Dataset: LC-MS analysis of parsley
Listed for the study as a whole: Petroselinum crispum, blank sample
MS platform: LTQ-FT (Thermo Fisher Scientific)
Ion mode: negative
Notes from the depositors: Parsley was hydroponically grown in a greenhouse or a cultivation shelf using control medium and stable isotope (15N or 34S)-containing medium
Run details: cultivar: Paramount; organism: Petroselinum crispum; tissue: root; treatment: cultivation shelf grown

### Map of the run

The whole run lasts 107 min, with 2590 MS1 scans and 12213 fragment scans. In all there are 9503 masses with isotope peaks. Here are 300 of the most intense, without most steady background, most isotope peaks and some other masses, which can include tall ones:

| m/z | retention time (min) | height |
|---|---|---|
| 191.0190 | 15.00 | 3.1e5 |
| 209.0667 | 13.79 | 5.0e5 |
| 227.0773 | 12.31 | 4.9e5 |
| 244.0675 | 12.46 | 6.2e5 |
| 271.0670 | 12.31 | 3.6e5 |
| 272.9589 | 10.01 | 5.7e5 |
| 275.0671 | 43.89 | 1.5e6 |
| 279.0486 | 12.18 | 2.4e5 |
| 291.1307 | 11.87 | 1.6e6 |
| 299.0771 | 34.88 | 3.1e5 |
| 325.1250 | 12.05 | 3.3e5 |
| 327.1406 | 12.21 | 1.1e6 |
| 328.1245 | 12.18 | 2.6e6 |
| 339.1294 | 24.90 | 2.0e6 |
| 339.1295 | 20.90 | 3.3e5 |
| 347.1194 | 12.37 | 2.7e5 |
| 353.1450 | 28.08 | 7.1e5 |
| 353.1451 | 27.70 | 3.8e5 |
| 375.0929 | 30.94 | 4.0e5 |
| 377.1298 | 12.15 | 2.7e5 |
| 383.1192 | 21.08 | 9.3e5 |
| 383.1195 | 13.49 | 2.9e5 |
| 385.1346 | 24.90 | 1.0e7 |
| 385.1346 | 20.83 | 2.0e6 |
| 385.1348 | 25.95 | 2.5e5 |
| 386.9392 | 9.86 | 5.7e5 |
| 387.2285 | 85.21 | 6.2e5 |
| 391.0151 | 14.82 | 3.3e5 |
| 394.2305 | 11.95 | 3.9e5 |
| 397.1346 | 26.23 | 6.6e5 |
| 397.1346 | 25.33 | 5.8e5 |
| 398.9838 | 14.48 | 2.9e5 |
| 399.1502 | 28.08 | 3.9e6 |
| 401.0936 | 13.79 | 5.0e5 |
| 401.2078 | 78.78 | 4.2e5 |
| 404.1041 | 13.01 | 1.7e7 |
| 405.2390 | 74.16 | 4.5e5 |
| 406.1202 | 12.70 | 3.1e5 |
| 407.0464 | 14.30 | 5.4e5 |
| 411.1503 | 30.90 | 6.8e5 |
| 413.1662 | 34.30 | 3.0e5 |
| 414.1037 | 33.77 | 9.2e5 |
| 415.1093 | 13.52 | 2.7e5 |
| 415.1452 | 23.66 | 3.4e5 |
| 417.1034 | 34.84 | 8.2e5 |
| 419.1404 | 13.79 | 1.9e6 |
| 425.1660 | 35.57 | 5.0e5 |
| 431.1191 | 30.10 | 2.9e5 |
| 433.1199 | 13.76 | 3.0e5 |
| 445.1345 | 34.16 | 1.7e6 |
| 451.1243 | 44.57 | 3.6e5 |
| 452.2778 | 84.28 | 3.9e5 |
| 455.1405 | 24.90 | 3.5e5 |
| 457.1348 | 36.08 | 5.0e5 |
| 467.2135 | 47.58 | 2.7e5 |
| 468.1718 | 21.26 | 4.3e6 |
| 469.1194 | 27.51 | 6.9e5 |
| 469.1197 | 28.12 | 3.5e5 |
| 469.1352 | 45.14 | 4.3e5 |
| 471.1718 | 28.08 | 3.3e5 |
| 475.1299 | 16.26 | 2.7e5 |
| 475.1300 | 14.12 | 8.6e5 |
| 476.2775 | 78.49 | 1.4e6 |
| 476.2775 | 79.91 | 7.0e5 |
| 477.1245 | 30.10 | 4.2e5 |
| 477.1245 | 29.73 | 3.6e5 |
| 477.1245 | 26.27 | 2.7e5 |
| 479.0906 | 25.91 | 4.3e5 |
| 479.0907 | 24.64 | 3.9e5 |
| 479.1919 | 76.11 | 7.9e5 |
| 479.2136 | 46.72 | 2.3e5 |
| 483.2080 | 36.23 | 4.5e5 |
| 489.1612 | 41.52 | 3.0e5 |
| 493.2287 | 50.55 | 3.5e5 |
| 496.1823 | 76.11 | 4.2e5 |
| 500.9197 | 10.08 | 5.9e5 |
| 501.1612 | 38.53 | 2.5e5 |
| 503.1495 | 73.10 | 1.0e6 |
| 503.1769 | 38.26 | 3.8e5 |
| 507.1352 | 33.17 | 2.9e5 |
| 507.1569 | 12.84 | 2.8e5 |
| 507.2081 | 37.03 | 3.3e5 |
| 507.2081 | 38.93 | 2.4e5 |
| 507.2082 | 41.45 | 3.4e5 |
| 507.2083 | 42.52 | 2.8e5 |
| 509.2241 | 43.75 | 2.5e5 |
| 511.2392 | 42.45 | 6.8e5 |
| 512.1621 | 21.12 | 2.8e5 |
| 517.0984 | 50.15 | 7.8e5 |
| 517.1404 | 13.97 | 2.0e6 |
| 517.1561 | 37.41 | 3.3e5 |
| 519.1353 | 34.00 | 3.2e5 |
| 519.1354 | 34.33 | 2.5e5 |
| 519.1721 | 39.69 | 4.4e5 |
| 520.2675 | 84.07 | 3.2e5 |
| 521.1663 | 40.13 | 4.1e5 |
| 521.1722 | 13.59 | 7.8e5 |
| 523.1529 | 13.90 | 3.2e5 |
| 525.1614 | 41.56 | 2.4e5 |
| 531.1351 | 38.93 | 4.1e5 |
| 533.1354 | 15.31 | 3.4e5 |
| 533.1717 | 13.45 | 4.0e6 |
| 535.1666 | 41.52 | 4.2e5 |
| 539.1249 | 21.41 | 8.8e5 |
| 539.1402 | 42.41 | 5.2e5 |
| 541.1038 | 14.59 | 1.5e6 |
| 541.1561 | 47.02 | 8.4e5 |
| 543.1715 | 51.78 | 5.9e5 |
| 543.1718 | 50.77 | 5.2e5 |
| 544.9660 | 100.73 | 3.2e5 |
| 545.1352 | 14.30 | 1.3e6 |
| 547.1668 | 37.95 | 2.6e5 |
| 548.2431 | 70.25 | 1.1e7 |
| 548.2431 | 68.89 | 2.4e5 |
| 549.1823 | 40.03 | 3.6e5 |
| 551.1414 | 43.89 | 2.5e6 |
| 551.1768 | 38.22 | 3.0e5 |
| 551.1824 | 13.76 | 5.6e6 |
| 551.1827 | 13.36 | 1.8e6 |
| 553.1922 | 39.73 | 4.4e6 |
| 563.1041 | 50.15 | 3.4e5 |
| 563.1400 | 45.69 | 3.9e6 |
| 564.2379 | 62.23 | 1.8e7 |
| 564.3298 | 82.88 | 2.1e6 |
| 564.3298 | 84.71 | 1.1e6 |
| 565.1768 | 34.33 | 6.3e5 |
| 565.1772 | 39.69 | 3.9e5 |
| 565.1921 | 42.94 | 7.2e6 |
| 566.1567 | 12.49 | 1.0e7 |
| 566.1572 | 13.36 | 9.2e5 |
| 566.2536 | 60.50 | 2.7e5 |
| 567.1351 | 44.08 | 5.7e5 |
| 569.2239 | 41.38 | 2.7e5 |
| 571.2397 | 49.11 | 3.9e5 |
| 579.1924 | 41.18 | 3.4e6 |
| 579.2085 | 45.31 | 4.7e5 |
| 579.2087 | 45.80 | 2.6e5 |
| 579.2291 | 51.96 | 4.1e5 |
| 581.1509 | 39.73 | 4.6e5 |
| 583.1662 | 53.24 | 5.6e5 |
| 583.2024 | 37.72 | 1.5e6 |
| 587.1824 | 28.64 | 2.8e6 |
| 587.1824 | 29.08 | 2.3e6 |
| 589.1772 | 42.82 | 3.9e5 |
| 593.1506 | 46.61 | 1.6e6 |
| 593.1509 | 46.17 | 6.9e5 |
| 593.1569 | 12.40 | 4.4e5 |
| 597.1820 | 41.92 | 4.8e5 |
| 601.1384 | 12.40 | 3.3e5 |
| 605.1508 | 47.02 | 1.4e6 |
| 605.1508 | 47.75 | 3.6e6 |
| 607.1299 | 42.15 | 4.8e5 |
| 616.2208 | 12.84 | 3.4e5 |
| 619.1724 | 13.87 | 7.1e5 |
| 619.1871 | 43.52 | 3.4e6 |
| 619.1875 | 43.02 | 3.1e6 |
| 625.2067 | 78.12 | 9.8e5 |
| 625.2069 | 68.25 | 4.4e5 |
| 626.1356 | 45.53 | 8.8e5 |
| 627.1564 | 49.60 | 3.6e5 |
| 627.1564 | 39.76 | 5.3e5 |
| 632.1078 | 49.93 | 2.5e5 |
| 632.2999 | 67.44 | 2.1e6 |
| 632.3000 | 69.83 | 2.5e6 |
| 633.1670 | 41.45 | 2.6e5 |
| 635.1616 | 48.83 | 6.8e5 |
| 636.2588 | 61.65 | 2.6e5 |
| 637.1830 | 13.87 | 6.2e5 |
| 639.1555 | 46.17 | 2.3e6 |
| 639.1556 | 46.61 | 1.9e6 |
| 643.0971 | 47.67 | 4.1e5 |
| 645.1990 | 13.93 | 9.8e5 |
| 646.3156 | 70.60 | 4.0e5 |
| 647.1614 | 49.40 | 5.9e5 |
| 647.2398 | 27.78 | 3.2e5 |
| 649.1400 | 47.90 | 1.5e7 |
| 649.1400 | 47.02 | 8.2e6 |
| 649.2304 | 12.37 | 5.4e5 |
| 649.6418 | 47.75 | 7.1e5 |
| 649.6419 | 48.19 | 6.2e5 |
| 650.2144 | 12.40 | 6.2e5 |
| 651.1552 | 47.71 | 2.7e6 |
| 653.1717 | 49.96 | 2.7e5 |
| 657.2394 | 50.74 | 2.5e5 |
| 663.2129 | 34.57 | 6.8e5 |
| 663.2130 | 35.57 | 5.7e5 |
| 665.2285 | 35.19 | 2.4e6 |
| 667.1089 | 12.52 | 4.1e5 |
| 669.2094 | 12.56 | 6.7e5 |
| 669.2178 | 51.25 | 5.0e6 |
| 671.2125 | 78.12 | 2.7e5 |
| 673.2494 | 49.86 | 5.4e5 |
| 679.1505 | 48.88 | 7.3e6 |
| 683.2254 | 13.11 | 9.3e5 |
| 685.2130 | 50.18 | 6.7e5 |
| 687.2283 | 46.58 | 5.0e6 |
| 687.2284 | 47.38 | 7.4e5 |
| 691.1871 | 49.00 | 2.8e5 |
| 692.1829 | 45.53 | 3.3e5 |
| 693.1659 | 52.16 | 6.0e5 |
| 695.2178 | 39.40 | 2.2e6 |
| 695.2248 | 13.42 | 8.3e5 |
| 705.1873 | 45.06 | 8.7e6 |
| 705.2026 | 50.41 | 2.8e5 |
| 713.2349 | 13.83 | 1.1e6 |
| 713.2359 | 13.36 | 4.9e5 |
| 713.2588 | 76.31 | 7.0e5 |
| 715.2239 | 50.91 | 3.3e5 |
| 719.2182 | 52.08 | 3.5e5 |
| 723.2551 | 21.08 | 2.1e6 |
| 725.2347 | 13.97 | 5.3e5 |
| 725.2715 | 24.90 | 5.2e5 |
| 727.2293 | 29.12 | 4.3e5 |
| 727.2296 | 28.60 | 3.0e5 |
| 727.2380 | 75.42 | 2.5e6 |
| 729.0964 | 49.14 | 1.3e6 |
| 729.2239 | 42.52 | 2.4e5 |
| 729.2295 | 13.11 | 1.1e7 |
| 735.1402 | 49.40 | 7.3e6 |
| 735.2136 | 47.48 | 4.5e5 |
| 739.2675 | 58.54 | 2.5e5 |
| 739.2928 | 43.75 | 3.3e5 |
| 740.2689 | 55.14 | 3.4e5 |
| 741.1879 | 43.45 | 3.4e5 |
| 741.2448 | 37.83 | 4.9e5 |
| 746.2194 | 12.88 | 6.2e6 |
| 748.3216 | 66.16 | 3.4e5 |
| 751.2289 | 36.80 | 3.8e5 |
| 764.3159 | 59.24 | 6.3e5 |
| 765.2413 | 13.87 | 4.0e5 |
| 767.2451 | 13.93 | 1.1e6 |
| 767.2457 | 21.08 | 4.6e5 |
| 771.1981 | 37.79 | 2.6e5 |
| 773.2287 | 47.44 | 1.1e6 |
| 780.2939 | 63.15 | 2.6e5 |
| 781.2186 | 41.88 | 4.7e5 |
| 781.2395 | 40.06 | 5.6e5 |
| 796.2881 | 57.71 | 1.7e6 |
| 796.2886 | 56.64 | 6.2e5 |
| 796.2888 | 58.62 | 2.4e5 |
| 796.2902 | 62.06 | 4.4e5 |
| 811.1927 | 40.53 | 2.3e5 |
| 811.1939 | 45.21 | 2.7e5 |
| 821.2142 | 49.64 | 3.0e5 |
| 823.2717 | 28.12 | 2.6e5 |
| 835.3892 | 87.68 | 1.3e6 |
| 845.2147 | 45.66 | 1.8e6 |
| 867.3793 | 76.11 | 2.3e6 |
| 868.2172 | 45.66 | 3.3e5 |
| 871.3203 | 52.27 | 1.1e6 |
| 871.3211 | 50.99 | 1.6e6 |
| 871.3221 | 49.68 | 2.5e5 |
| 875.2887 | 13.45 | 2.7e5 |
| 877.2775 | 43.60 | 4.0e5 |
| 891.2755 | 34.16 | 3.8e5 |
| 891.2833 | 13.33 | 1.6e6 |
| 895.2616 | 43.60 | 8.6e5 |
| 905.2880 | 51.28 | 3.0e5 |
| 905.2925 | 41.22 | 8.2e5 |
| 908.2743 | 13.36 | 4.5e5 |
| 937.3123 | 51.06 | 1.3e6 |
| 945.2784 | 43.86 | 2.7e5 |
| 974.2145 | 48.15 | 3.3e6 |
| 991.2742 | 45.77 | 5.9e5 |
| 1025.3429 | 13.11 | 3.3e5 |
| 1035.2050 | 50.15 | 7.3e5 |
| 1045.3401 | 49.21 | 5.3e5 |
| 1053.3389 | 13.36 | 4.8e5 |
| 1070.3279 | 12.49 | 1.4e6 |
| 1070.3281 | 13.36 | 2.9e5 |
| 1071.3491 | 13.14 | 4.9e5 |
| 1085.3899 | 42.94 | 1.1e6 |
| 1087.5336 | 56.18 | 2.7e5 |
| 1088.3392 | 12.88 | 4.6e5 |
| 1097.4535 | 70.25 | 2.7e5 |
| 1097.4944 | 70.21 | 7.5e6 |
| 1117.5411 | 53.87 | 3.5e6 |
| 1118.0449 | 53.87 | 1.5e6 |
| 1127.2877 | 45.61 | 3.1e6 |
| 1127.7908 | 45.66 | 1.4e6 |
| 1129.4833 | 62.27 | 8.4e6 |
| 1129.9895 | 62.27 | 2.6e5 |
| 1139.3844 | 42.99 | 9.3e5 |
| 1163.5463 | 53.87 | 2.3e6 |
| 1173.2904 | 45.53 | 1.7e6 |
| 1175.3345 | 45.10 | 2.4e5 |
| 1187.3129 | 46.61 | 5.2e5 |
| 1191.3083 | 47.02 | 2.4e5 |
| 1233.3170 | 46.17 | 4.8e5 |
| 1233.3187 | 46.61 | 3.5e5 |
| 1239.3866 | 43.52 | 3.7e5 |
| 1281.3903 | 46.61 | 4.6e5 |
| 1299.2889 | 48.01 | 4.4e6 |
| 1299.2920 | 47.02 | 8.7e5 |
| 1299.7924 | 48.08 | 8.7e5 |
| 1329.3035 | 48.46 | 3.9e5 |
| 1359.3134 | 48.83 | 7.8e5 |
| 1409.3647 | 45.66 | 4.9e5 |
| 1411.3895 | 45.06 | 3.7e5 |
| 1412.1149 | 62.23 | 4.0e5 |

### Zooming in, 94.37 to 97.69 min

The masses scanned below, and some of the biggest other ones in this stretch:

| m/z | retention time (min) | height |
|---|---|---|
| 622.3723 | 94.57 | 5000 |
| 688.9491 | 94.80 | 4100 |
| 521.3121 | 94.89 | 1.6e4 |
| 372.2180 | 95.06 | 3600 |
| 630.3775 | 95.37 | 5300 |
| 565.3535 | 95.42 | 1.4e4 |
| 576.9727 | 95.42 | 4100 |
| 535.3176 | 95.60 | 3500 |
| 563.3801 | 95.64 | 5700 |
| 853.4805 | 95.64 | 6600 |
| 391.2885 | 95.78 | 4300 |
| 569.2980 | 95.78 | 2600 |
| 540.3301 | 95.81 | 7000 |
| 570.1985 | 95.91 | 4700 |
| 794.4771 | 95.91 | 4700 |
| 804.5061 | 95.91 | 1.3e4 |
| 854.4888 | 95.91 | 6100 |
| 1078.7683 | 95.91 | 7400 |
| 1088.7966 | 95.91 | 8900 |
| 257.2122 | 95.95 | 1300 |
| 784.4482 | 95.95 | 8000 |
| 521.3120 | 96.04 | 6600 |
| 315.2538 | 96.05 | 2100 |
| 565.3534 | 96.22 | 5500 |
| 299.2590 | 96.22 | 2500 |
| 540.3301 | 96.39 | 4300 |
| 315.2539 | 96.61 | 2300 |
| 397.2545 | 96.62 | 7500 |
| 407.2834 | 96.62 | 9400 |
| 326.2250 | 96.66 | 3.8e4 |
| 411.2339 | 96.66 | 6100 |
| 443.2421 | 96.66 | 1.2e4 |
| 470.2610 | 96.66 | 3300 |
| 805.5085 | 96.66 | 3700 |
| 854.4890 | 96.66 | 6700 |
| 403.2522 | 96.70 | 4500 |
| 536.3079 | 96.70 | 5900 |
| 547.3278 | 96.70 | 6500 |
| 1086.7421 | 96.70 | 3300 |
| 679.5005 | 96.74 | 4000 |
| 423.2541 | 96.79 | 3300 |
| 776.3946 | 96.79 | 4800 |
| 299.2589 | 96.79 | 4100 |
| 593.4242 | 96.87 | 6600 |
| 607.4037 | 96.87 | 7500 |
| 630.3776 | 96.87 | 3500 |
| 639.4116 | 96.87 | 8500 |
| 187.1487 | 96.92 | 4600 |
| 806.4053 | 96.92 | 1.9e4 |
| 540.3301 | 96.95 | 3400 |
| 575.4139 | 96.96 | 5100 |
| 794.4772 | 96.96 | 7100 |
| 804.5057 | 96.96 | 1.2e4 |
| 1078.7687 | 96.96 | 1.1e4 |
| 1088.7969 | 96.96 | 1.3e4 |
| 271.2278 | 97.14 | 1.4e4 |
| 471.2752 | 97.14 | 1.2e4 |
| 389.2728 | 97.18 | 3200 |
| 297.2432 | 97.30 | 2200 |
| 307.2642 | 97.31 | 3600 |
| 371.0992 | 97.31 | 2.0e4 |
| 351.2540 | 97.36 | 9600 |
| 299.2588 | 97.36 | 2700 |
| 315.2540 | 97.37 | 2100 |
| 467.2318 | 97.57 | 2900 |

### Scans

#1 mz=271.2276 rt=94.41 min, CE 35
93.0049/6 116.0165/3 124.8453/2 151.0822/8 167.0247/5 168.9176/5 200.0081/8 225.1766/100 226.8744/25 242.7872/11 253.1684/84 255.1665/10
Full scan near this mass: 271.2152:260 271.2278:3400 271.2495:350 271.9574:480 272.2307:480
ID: Best ion formula, uncertain: C16H31O3-. Much of the strong signal is not assigned to this ion.

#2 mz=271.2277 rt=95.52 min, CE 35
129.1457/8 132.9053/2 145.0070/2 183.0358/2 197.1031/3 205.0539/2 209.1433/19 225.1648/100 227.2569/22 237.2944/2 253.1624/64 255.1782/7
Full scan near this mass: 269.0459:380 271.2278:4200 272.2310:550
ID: Best ion formula, uncertain: C16H31O3-. Much of the strong signal is not assigned to this ion.

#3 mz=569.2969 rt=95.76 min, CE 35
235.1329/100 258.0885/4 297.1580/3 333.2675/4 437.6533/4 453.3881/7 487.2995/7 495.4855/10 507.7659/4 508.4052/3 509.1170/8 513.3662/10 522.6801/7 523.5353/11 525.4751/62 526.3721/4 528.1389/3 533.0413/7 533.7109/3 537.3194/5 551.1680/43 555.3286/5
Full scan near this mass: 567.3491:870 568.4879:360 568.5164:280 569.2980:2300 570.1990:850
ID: Best ion formula, uncertain: C29H45O11-. Much of the strong signal is not assigned to this ion.

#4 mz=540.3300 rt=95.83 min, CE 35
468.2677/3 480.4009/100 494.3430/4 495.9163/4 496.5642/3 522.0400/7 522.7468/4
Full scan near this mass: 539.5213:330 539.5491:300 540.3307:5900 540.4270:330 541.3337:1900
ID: Best ion formula, uncertain: C25H51NO9P-. Much of the strong signal is not assigned to this ion.

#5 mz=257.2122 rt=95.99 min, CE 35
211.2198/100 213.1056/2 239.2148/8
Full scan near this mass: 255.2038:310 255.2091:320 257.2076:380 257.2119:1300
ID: Best ion formula, uncertain: C15H29O3-. Much of the strong signal is not assigned to this ion.

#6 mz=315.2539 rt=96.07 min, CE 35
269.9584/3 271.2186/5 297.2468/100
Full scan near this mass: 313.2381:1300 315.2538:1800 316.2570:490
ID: Best ion formula, uncertain: C18H35O4-. This scan alone may not settle the call.

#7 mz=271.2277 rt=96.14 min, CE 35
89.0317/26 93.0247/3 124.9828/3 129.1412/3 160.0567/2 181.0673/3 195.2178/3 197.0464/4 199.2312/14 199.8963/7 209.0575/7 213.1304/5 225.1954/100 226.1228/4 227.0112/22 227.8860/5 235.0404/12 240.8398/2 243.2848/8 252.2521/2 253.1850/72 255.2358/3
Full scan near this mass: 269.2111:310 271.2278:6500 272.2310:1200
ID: Best ion formula, uncertain: C16H31O3-. Much of the strong signal is not assigned to this ion.

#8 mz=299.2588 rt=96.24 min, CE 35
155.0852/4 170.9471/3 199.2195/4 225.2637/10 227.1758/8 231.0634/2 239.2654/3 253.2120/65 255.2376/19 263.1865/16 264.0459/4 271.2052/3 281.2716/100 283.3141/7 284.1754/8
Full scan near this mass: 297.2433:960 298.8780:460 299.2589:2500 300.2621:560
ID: Best ion formula, uncertain: C18H35O3-. Much of the strong signal is not assigned to this ion.

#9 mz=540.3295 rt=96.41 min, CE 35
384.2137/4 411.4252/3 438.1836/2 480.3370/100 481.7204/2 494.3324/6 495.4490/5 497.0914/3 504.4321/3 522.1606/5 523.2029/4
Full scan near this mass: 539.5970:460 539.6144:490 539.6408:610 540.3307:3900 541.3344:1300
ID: Best ion formula, uncertain: C25H51NO9P-. This scan alone may not settle the call. Much of the strong signal is not assigned to this ion.

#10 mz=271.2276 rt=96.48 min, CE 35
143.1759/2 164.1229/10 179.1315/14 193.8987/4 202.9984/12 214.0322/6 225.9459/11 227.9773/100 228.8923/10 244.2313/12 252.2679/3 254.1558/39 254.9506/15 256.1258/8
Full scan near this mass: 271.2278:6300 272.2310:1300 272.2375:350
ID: Best ion formula, uncertain: C16H31O3-. This scan alone may not settle the call. Much of the strong signal is not assigned to this ion.

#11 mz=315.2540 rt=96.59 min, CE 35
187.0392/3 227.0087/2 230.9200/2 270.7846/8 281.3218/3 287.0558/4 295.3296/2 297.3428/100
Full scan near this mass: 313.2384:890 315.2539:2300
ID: Best ion formula, uncertain: C18H35O4-. Much of the strong signal is not assigned to this ion.

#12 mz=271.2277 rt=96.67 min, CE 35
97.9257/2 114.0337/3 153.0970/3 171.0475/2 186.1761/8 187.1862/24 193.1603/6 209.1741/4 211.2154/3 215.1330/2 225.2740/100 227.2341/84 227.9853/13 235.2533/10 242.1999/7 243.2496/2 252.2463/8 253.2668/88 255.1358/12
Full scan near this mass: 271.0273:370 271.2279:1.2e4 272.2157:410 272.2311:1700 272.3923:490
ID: Best ion formula, uncertain: C16H31O3-. Much of the strong signal is not assigned to this ion.

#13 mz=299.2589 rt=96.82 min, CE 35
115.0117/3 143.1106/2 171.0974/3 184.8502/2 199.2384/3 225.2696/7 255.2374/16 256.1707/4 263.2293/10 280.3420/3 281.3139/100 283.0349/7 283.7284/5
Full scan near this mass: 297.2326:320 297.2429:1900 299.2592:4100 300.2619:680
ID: Best ion formula, uncertain: C18H35O3-. Much of the strong signal is not assigned to this ion.

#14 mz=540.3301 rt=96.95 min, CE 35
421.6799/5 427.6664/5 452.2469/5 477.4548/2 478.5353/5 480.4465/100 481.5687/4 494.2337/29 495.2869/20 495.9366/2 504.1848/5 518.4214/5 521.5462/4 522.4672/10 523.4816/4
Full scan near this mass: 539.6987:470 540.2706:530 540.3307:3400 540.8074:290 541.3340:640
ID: Best ion formula, uncertain: C25H51NO9P-. Much of the strong signal is not assigned to this ion.

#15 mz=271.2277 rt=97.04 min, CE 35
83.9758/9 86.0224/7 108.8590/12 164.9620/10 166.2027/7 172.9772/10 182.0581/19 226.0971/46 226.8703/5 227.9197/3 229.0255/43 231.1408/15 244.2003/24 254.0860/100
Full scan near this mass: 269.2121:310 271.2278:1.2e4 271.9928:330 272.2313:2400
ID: Best ion formula, uncertain: C16H31O3-. Much of the strong signal is not assigned to this ion.

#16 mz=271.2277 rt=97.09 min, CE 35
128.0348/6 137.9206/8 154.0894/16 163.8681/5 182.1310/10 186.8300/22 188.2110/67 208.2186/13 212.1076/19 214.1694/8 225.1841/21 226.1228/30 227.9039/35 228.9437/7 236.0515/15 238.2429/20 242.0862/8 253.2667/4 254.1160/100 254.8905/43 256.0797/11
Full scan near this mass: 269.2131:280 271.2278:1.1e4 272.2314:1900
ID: Best ion formula, uncertain: C16H31O3-. Much of the strong signal is not assigned to this ion.

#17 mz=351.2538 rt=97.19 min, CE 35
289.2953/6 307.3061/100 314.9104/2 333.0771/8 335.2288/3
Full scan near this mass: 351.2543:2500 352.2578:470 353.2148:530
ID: Best ion formula, uncertain: C21H35O4-. Much of the strong signal is not assigned to this ion.

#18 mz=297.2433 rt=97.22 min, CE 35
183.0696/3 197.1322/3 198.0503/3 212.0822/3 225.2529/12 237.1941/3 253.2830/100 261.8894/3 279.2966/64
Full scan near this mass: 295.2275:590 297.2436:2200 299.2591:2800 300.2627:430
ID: Best ion formula, uncertain: C18H33O3-. This scan alone may not settle the call. Much of the strong signal is not assigned to this ion.

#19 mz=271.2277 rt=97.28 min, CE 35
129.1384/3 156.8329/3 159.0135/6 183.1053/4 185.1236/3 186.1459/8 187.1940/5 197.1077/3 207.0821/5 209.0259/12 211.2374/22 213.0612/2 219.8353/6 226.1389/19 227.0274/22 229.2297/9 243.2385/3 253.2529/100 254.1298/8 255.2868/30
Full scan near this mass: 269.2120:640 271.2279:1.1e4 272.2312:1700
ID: Best ion formula, uncertain: C16H31O3-. Much of the strong signal is not assigned to this ion.

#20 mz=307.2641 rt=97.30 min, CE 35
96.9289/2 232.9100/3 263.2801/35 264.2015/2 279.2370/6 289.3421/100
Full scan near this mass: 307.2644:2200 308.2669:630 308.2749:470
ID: Best ion formula, uncertain: C20H35O2-. This scan alone may not settle the call. Much of the strong signal is not assigned to this ion.

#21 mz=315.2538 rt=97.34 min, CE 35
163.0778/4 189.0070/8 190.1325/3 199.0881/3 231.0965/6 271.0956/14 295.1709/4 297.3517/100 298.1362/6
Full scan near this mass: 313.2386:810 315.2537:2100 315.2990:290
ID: Best ion formula, uncertain: C18H35O4-. Much of the strong signal is not assigned to this ion.

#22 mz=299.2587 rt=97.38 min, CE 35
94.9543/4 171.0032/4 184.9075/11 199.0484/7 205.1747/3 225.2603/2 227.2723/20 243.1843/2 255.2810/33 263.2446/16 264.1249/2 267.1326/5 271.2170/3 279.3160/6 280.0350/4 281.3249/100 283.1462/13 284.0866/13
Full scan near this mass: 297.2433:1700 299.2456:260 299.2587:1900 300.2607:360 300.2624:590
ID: Best ion formula, uncertain: C18H35O3-. Much of the strong signal is not assigned to this ion.

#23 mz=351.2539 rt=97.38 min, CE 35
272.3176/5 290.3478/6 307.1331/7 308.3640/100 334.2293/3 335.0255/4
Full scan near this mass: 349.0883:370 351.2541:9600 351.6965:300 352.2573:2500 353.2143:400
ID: Best ion formula, uncertain: C21H35O4-. This scan alone may not settle the call. Much of the strong signal is not assigned to this ion.

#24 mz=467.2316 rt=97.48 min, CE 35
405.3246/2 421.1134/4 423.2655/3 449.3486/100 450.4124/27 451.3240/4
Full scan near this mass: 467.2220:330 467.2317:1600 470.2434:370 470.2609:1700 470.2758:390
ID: Best ion formula, uncertain: C21H39O9S-. Much of the strong signal is not assigned to this ion.

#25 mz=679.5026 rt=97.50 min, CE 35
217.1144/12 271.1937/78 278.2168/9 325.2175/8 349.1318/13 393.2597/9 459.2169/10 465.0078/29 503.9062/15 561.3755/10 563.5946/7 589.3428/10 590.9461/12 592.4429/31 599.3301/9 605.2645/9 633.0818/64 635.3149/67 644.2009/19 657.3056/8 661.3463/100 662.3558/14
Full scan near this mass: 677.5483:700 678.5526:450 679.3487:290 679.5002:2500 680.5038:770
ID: Best ion formula, uncertain: C35H72N2O8P-. Much of the strong signal is not assigned to this ion.

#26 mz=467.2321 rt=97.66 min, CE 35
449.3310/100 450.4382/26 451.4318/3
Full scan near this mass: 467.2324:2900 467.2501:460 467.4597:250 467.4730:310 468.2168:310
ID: Best ion formula, uncertain: C21H39O9S-. Much of the strong signal is not assigned to this ion.

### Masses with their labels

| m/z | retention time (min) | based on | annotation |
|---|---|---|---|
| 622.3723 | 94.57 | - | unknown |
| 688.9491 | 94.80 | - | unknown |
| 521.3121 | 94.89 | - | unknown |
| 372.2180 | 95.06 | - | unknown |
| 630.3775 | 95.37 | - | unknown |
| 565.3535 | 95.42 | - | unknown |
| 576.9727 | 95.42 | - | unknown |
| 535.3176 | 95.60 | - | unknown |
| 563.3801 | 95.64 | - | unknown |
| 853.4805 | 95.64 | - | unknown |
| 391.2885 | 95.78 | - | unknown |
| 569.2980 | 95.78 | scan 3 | tentatively C29H45O11- (the spectrum may be mixed) |
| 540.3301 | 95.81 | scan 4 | tentatively C25H51NO9P- (the spectrum may be mixed) |
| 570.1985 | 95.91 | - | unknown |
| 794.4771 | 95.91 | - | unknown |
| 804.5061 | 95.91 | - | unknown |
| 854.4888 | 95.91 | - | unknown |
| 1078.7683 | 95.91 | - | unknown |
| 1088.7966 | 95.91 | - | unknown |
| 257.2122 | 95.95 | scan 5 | tentatively C15H29O3- (the spectrum may be mixed) |
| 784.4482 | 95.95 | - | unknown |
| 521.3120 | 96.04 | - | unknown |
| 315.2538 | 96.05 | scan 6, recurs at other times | tentatively C18H35O4- (perhaps background, or a peak's tail) |
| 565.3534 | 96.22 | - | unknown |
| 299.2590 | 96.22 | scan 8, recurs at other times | tentatively C18H35O3- (the spectrum may be mixed) (perhaps background, or a peak's tail) |
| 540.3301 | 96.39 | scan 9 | tentatively C25H51NO9P- (the spectrum may be mixed) |
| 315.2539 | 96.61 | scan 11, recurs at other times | tentatively C18H35O4- (the spectrum may be mixed) (perhaps background, or a peak's tail) |
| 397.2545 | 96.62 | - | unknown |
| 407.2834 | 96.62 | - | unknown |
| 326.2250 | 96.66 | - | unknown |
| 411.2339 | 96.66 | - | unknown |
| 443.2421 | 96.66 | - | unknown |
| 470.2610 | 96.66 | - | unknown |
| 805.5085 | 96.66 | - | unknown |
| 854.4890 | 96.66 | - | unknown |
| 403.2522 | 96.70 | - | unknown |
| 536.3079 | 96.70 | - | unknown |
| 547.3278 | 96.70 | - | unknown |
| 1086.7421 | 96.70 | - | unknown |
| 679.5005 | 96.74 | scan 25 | tentatively C35H72N2O8P- (the spectrum may be mixed) |
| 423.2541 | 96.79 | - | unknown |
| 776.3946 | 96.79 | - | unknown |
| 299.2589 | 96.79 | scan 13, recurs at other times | tentatively C18H35O3- (the spectrum may be mixed) (perhaps background, or a peak's tail) |
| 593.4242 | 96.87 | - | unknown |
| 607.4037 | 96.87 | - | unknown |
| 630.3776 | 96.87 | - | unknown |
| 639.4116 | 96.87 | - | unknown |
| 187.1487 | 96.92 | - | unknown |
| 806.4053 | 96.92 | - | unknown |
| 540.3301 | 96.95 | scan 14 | tentatively C25H51NO9P- (the spectrum may be mixed) |
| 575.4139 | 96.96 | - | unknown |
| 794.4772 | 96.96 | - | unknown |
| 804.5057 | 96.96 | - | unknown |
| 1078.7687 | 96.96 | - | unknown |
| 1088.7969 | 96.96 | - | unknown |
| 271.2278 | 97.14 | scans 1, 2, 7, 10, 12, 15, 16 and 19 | tentatively C16H31O3- (the spectrum may be mixed) |
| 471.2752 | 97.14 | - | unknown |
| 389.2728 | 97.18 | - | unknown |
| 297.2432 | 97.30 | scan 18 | tentatively C18H33O3- (the spectrum may be mixed) |
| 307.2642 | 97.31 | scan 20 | tentatively C20H35O2- (the spectrum may be mixed) |
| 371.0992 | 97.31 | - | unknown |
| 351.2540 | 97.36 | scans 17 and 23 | tentatively C21H35O4- (the spectrum may be mixed) |
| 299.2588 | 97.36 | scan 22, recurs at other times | tentatively C18H35O3- (the spectrum may be mixed) (perhaps background, or a peak's tail) |
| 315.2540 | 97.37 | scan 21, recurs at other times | tentatively C18H35O4- (the spectrum may be mixed) (perhaps background, or a peak's tail) |
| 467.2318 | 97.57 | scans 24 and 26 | tentatively C21H39O9S- (the spectrum may be mixed) |